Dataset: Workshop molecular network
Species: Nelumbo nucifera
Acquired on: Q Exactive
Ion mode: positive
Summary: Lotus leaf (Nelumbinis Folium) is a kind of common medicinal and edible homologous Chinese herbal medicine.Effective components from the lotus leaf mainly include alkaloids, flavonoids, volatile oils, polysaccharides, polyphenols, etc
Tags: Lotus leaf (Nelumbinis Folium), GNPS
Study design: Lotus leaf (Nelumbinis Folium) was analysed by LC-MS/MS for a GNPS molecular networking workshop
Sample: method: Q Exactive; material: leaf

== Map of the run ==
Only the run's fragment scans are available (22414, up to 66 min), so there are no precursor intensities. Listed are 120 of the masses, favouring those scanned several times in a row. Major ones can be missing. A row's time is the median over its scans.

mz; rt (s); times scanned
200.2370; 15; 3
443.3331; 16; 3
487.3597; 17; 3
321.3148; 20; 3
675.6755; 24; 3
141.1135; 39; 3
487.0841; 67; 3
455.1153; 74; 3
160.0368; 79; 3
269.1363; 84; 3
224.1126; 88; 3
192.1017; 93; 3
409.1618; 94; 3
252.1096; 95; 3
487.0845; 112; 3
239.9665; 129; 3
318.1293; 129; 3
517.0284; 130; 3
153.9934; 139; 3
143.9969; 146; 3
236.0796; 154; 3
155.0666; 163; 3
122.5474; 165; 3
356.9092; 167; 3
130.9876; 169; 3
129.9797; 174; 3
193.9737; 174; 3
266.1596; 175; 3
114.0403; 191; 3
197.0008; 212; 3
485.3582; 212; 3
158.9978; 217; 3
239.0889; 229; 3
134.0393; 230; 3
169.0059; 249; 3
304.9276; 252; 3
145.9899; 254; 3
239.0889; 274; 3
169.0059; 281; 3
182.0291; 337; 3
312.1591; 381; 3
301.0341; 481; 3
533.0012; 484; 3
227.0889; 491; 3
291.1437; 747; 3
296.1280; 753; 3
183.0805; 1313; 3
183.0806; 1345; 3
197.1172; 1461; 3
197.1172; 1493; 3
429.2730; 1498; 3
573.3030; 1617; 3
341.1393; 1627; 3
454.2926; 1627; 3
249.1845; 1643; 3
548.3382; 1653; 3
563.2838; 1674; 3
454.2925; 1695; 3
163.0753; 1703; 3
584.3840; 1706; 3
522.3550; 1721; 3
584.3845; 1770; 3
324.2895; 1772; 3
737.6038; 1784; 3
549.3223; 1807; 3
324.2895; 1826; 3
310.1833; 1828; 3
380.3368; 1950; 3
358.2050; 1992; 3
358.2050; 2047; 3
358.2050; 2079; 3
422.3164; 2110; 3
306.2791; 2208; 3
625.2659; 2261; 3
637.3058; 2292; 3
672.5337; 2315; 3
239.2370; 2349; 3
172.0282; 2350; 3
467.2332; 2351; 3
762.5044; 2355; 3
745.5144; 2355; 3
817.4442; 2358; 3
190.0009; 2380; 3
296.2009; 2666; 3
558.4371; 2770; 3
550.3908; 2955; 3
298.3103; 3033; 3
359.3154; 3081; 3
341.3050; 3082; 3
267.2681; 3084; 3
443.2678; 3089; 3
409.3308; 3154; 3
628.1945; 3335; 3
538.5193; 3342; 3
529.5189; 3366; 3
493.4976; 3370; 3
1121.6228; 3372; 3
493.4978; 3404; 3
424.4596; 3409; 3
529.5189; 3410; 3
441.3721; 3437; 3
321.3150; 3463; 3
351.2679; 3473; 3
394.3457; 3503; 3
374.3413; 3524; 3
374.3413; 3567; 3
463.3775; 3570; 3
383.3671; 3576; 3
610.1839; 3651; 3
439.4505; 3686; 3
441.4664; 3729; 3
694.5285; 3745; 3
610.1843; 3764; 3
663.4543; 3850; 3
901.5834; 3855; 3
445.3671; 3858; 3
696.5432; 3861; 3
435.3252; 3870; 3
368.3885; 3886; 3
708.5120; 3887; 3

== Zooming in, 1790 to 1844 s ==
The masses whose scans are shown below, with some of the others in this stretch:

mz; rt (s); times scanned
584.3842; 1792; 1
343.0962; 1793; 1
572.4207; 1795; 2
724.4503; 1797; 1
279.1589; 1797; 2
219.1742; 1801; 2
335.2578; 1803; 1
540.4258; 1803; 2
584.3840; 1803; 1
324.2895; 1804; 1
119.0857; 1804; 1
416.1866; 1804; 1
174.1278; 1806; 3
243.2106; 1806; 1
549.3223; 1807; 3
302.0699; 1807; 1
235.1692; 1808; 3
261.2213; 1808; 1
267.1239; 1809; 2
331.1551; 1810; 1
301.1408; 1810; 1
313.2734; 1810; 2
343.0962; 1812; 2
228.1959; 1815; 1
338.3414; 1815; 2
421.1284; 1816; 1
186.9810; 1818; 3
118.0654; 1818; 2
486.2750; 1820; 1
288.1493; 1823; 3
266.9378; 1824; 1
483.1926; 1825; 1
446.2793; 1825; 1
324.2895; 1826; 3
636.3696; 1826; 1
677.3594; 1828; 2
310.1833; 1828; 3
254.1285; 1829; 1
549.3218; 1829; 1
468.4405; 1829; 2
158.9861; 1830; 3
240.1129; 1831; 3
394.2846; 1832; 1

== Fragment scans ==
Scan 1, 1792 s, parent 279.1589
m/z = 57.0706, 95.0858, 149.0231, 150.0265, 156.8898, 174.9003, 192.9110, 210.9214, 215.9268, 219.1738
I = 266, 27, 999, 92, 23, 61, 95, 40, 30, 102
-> Likely formula C16H22O4 ([M+H]+, ion C16H23O4+). (p = 0.96).
Peak formulas, by exact mass:
  57.0706 = C4H9+
  149.0231 = C8H5O3+

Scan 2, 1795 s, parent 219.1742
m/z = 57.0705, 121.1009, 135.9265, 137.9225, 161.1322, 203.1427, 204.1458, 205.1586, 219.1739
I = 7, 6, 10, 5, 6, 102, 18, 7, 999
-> Likely formula C15H22O ([M+H]+, ion C15H23O+). (p = 0.91).
Peak formulas, by exact mass:
  57.0705 = C4H9+
  121.1009 = C9H13+ (C6H10O lost)
  161.1322 = C12H17+ (C3H6O lost)
  203.1427 = C14H19O+ (CH4 lost)
  205.1586 = C14H21O+ (CH2 lost)
  219.1739 = C15H23O+ precursor
Ranked candidates for C15H22O [M+H]+:
  3,5-Di-tert-butylbenzaldehyde, CC(C)(C)c1cc(C=O)cc(C(C)(C)C)c1 (16%)
  none of these (84%)

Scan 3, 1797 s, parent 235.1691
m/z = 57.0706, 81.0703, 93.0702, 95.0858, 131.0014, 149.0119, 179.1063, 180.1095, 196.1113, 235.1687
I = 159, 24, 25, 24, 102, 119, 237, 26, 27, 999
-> Composition C15H23O2+; not identified further. (p = 1.00).
Peak formulas, by exact mass:
  57.0706 = C4H9+
  81.0703 = C6H9+
  93.0702 = C7H9+
  95.0858 = C7H11+
  179.1063 = C11H15O2+ (C4H8 lost)
  235.1687 = C15H23O2+ precursor
Ranked candidates for C15H22O2 [M+H]+:
  Petasol, C=C(C)C1CC2(C)C(=CC1=O)CCC(O)C2C (31%)
  3,5-Ditert-butyl-4-hydroxybenzaldehyde, CC(C)(C)c1cc(C=O)cc(C(C)(C)C)c1O (4%)
  3,5-Di-tert-butylsalicylaldehyde, CC(C)(C)c1cc(C=O)c(O)c(C(C)(C)C)c1 (4%)
  none of these (61%)

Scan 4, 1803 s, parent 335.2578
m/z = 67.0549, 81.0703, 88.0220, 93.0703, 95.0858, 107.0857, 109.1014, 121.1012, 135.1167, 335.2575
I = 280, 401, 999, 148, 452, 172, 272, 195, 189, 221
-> Composition C21H35O3+; not identified further. (p = 1.00).
Peak formulas, by exact mass:
  67.0549 = C5H7+
  81.0703 = C6H9+
  93.0703 = C7H9+
  95.0858 = C7H11+
  107.0857 = C8H11+
  109.1014 = C8H13+
  121.1012 = C9H13+
  135.1167 = C10H15+
  335.2575 = C21H35O3+ precursor

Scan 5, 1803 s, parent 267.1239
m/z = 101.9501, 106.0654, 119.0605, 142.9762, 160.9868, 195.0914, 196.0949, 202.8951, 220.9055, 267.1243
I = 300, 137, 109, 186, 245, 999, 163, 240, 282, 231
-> Small ions: 119.0605 C7H7N2+, 106.0654 C7H8N+. Formula: undetermined. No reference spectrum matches.

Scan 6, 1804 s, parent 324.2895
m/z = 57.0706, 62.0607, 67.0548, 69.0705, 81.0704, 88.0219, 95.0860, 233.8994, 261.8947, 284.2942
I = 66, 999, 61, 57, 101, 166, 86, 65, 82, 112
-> N-acylethanolamine; NAE 18:2; C20H37NO2; [M+H]+.
Peak formulas, by exact mass:
  57.0706 = C4H9+
  62.0607 = C2H8NO+
  67.0548 = C5H7+
  69.0705 = C5H9+
  81.0704 = C6H9+
  95.0860 = C7H11+

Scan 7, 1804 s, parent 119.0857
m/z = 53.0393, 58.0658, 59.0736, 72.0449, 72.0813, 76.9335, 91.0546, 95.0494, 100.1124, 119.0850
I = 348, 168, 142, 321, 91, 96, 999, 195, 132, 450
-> Ion formula probably C9H11+. May be an in-source fragment. (p = 0.88).
Peak formulas, by exact mass:
  53.0393 = C4H5+ (C5H6 lost)
  91.0546 = C7H7+ (C2H4 lost)
  119.0850 = C9H11+ precursor

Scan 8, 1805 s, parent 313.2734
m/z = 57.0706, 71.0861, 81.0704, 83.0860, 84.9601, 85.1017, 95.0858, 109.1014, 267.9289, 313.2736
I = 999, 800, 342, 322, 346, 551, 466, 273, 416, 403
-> Likely the lipid MG 16:0 (C19H38O4, [M+H-H2O]+). (p = 0.85).
Peak formulas, by exact mass:
  57.0706 = C4H9+
  71.0861 = C5H11+
  81.0704 = C6H9+
  83.0860 = C6H11+
  85.1017 = C6H13+
  95.0858 = C7H11+
  109.1014 = C8H13+
  313.2736 = C19H37O3+ precursor

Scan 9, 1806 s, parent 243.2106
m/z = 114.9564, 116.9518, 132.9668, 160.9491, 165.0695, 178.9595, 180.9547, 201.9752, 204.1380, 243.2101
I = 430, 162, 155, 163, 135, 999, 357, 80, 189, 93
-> Composition C18H27+; not identified further. Another ion of the same compound would help confirm this. Much of the strong signal is not assigned to this ion.

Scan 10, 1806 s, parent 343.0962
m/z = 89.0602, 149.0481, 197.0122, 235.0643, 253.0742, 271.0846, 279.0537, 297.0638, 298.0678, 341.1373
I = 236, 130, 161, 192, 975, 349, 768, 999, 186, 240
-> Small ions: 89.0602 C4H9O2+. Often a marker: 89.0602 (polyethylene glycol unit); isomers are possible. Formula: undetermined. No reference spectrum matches.

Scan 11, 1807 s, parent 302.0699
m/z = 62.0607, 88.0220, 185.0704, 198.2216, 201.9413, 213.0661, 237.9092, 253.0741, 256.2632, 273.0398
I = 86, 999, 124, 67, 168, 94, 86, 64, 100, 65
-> Formula: undetermined. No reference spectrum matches.

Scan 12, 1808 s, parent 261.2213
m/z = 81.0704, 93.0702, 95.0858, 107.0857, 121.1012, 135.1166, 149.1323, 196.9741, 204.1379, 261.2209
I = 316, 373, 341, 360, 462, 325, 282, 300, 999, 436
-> Composition C18H29O+; not identified further. (p = 1.00).
Peak formulas, by exact mass:
  81.0704 = C6H9+
  93.0702 = C7H9+
  95.0858 = C7H11+
  107.0857 = C8H11+
  121.1012 = C9H13+
  135.1166 = C10H15+
  149.1323 = C11H17+
  261.2209 = C18H29O+ precursor

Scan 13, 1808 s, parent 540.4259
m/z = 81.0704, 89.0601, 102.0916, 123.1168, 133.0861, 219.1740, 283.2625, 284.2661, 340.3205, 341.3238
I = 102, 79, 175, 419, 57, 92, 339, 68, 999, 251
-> Likely formula C31H57NO6 ([M+H]+, ion C31H58NO6+). (p = 0.79).
Peak formulas, by exact mass:
  81.0704 = C6H9+
  102.0916 = C5H12NO+
  123.1168 = C9H15+
  219.1740 = C15H23O+
  283.2625 = C18H35O2+
  340.3205 = C21H42NO2+
Ranked candidates for C31H57NO6 [M+H]+:
  CCCCCCCCCCCCCCCC(=O)OCCN1C(C)(C)CC(OC(=O)CCC(=O)O)CC1(C)C (in silico) (23%)
  none of these (77%)

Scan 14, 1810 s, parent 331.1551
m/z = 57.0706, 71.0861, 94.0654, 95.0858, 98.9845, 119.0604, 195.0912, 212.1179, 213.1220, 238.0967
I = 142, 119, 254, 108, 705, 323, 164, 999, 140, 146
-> Ion formula probably C20H19N4O+. (p = 0.69).
Peak formulas, by exact mass:
  57.0706 = C4H9+
  71.0861 = C5H11+
  94.0654 = C6H8N+
  95.0858 = C7H11+
  119.0604 = C7H7N2+
  195.0912 = C13H11N2+
  212.1179 = C13H14N3+
Ranked candidates for C20H18N4O [M+H]+:
  1-(N,N'-diphenylcarbamimidoyl)-3-phenylurea, O=C(NC(=Nc1ccccc1)Nc1ccccc1)Nc1ccccc1 (34%)
  none of these (66%)

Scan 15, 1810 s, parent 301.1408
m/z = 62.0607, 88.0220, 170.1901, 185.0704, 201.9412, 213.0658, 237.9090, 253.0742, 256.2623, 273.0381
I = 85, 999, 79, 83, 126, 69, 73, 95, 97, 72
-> Ion formula probably C16H22NaO4+. This spectrum alone may not be enough to confirm it. Much of the strong signal is not assigned to this ion.

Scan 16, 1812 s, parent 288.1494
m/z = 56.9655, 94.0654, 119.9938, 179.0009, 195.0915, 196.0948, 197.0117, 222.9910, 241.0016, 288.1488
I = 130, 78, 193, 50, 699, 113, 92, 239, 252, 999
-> Tentatively Triphenylguanidine, c1ccc(N=C(Nc2ccccc2)Nc2ccccc2)cc1 or a related isomer (C19H17N3, [M+H]+).

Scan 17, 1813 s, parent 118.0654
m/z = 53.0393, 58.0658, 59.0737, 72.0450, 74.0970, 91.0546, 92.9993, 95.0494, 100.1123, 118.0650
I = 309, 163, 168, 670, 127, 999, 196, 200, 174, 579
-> Composition C8H8N+; not identified further.

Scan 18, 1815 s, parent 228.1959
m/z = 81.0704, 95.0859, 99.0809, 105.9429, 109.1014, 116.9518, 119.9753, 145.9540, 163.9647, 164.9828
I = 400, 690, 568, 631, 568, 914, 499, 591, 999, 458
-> Ion formula probably C13H26NO2+.

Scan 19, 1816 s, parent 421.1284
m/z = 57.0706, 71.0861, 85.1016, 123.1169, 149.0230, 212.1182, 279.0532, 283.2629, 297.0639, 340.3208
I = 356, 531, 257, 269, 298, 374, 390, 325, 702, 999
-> Small ions: 123.1169 C9H15+, 85.1016 C6H13+, 71.0861 C5H11+. Formula: undetermined. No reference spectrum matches.

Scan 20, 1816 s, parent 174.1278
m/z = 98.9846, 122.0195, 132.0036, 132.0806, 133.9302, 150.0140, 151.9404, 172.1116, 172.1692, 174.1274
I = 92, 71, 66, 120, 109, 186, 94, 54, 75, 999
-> Ion formula probably C12H16N+. May be an in-source fragment.

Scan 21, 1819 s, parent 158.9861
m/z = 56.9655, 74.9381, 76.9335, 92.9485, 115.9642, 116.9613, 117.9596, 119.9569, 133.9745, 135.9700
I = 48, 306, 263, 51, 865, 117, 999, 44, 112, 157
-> Reads as inorganic or metal-containing ion. (p = 0.80)

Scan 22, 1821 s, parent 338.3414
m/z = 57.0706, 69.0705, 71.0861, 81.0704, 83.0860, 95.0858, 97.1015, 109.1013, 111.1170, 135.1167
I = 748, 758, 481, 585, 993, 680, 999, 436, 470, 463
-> Likely the lipid FA 22:1 amide (C22H43NO, [M+H]+). (p = 0.85).
Peak formulas, by exact mass:
  57.0706 = C4H9+
  69.0705 = C5H9+
  71.0861 = C5H11+
  81.0704 = C6H9+
  83.0860 = C6H11+
  95.0858 = C7H11+
  97.1015 = C7H13+
  109.1013 = C8H13+
  111.1170 = C8H15+
  135.1167 = C10H15+

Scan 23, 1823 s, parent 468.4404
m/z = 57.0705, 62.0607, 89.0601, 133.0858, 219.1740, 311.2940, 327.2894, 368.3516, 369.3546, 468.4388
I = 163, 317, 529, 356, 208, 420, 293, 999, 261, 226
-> Composition C29H58NO3+; not identified further. (p = 0.95).
Peak formulas, by exact mass:
  57.0705 = C4H9+
  62.0607 = C2H8NO+
  219.1740 = C15H23O+
  311.2940 = C20H39O2+
  327.2894 = C20H39O3+
  468.4388 = C29H58NO3+ precursor

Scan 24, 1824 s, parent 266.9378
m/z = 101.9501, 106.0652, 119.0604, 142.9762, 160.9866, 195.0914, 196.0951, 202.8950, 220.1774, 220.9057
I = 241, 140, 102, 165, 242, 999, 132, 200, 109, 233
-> Formula: undetermined. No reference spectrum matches.

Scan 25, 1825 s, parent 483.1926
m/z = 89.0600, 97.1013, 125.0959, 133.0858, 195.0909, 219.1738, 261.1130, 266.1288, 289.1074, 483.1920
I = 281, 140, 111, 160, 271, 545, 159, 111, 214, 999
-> Small ions: 133.0858 C6H13O3+, 125.0959 C8H13O+, 97.1013 C7H13+, 89.0600 C4H9O2+. Often a marker: 133.0858 (polyethylene glycol unit), 89.0600 (polyethylene glycol unit); isomers are possible. Formula: undetermined. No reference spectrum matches.

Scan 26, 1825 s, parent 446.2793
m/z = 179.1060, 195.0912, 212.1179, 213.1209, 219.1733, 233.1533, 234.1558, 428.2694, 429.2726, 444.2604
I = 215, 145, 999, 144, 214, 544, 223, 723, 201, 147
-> Mass differences fit H2O to 428.2694. Formula: undetermined. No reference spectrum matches.

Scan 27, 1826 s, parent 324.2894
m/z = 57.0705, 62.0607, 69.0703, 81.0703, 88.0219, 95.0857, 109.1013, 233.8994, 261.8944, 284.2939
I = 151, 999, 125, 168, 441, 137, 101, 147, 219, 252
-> [M+H]+ of NAE 18:2, C20H37NO2 (rule-based lipid annotation).
Peak formulas, by exact mass:
  57.0705 = C4H9+
  62.0607 = C2H8NO+
  69.0703 = C5H9+
  81.0703 = C6H9+
  95.0857 = C7H11+
  109.1013 = C8H13+

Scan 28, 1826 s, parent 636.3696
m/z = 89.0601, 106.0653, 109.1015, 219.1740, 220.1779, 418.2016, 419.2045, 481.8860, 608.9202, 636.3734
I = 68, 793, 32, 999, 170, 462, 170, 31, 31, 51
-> Small ions: 106.0653 C7H8N+, 89.0601 C4H9O2+. Formula: undetermined. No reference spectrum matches.

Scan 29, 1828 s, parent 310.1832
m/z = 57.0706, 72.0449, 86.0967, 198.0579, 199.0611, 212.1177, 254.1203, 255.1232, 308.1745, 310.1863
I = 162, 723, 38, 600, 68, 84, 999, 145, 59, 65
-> Likely formula C17H27NO2S ([M+H]+, ion C17H28NO2S+). (p = 0.95).
Peak formulas, by exact mass:
  57.0706 = C4H9+
  72.0449 = C3H6NO+
  198.0579 = C9H12NO2S+
  254.1203 = C13H20NO2S+ (C4H8 lost)
  310.1863 = C17H28NO2S+ precursor

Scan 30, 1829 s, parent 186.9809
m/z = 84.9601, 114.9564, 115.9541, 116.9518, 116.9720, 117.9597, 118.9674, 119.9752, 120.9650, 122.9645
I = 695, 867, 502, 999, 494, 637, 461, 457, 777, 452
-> Reads as inorganic or metal-containing ion. (p = 0.80)

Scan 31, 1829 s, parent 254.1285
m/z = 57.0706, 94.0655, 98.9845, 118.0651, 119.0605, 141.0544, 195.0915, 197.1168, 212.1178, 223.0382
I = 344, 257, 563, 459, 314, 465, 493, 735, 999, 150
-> Likely formula C15H15N3O ([M+H]+, ion C15H16N3O+). (p = 0.91).
Peak formulas, by exact mass:
  57.0706 = C4H9+
  94.0655 = C6H8N+
  118.0651 = C8H8N+
  119.0605 = C7H7N2+
  195.0915 = C13H11N2+ (C2H5NO lost)
  212.1178 = C13H14N3+ (C2H2O lost)
Ranked candidates for C15H15N3O [M+H]+:
  N-(N,N'-diphenylcarbamimidoyl)acetamide, CC(=O)NC(=Nc1ccccc1)Nc1ccccc1 (12%)
  CC(=O)N(C(N)=Nc1ccccc1)c1ccccc1 (in silico) (4%)
  none of these (84%)

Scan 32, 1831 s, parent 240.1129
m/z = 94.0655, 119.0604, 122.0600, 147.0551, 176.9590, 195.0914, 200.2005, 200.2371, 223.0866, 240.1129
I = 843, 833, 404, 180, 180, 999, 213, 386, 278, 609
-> Likely formula C14H13N3O ([M+H]+, ion C14H14N3O+). (p = 0.95).
Peak formulas, by exact mass:
  94.0655 = C6H8N+
  119.0604 = C7H7N2+
  122.0600 = C7H8NO+
  147.0551 = C8H7N2O+ (C6H7N lost)
  195.0914 = C13H11N2+ (CH3NO lost)
  223.0866 = C14H11N2O+ (NH3 lost)
  240.1129 = C14H14N3O+ precursor

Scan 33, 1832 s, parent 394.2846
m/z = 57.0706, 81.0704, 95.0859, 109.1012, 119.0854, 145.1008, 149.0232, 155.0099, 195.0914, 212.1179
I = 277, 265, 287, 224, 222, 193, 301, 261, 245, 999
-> Small ions: 149.0232 C8H5O3+, 119.0854 C9H11+, 109.1012 C8H13+, 95.0859 C7H11+, 81.0704 C6H9+. Often a marker: 149.0232 (phthalate); isomers are possible. Formula: undetermined. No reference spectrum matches.

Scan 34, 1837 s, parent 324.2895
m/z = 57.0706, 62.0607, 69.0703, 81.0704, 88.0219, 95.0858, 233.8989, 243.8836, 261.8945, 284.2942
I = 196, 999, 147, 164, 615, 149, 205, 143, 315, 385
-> NAE 18:2, C20H37NO2, [M+H]+; N-acylethanolamine by its class-specific fragments.
Peak formulas, by exact mass:
  57.0706 = C4H9+
  62.0607 = C2H8NO+
  69.0703 = C5H9+
  81.0704 = C6H9+
  95.0858 = C7H11+

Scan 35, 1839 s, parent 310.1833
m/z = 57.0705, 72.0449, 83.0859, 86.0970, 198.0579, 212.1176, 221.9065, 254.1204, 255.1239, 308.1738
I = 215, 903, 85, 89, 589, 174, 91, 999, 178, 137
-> Likely formula C17H27NO2S ([M+H]+, ion C17H28NO2S+). (p = 0.95).
Peak formulas, by exact mass:
  57.0705 = C4H9+
  72.0449 = C3H6NO+
  83.0859 = C6H11+
  86.0970 = C5H12N+
  198.0579 = C9H12NO2S+
  254.1204 = C13H20NO2S+ (C4H8 lost)

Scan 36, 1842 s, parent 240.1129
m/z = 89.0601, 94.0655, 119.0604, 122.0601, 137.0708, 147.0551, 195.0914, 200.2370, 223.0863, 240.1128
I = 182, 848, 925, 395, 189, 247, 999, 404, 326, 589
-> Likely formula C14H13N3O ([M+H]+, ion C14H14N3O+). (p = 0.95).
Peak formulas, by exact mass:
  94.0655 = C6H8N+
  119.0604 = C7H7N2+
  122.0601 = C7H8NO+
  137.0708 = C7H9N2O+
  147.0551 = C8H7N2O+ (C6H7N lost)
  195.0914 = C13H11N2+ (CH3NO lost)
  223.0863 = C14H11N2O+ (NH3 lost)
  240.1128 = C14H14N3O+ precursor

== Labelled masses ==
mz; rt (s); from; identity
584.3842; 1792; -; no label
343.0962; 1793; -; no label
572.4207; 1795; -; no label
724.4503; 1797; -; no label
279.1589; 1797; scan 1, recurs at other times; probably C16H22O4 [M+H]+ (perhaps background, or a peak's tail)
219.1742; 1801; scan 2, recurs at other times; probably C15H22O [M+H]+ (perhaps background, or a peak's tail)
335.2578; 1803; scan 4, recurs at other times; C21H35O3+ (perhaps background, or a peak's tail)
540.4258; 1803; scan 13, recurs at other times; probably C31H57NO6 [M+H]+ (perhaps background, or a peak's tail)
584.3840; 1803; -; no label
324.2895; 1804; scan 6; NAE 18:2, C20H37NO2 [M+H]+
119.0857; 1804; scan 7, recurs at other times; tentatively C9H11+ (perhaps background, or a peak's tail)
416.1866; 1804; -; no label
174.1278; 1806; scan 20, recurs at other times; tentatively C12H16N+ (perhaps background, or a peak's tail)
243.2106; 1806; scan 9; probably C18H27+ (the spectrum may be mixed)
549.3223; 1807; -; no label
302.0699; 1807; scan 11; no label
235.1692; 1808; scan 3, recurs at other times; C15H23O2+ (perhaps background, or a peak's tail)
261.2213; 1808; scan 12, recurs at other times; C18H29O+ (perhaps background, or a peak's tail)
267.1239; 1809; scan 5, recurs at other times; no label (perhaps background, or a peak's tail)
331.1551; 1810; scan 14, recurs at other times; tentatively C20H19N4O+ (perhaps background, or a peak's tail)
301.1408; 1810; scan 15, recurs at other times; tentatively C16H22NaO4+ (the spectrum may be mixed) (perhaps background, or a peak's tail)
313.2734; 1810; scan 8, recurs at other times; likely MG 16:0, C19H38O4 [M+H-H2O]+ (perhaps background, or a peak's tail)
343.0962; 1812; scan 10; no label
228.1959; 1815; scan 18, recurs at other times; tentatively C13H26NO2+ (perhaps background, or a peak's tail)
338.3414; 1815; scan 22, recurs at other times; likely FA 22:1 amide, C22H43NO [M+H]+, usually a lab contaminant (perhaps background, or a peak's tail)
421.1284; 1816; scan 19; no label
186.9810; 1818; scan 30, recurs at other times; probably an inorganic or metal-containing ion (perhaps background, or a peak's tail)
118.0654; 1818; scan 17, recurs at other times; probably C8H8N+ (perhaps background, or a peak's tail)
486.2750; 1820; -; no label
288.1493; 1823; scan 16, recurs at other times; tentatively Triphenylguanidine or an isomer, C19H17N3 [M+H]+, usually a lab contaminant (perhaps background, or a peak's tail)
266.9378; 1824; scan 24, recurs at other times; no label (perhaps background, or a peak's tail)
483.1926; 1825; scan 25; no label
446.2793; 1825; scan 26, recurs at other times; no label (perhaps background, or a peak's tail)
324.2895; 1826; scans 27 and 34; NAE 18:2, C20H37NO2 [M+H]+
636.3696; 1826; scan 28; no label
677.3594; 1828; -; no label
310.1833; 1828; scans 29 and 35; probably C17H27NO2S [M+H]+
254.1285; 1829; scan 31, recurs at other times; probably C15H15N3O [M+H]+ (perhaps background, or a peak's tail)
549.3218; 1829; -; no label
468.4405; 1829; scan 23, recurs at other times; C29H58NO3+ (perhaps background, or a peak's tail)
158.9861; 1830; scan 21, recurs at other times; probably an inorganic or metal-containing ion (perhaps background, or a peak's tail)
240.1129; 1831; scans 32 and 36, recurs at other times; probably C14H13N3O [M+H]+ (perhaps background, or a peak's tail)
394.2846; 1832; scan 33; no label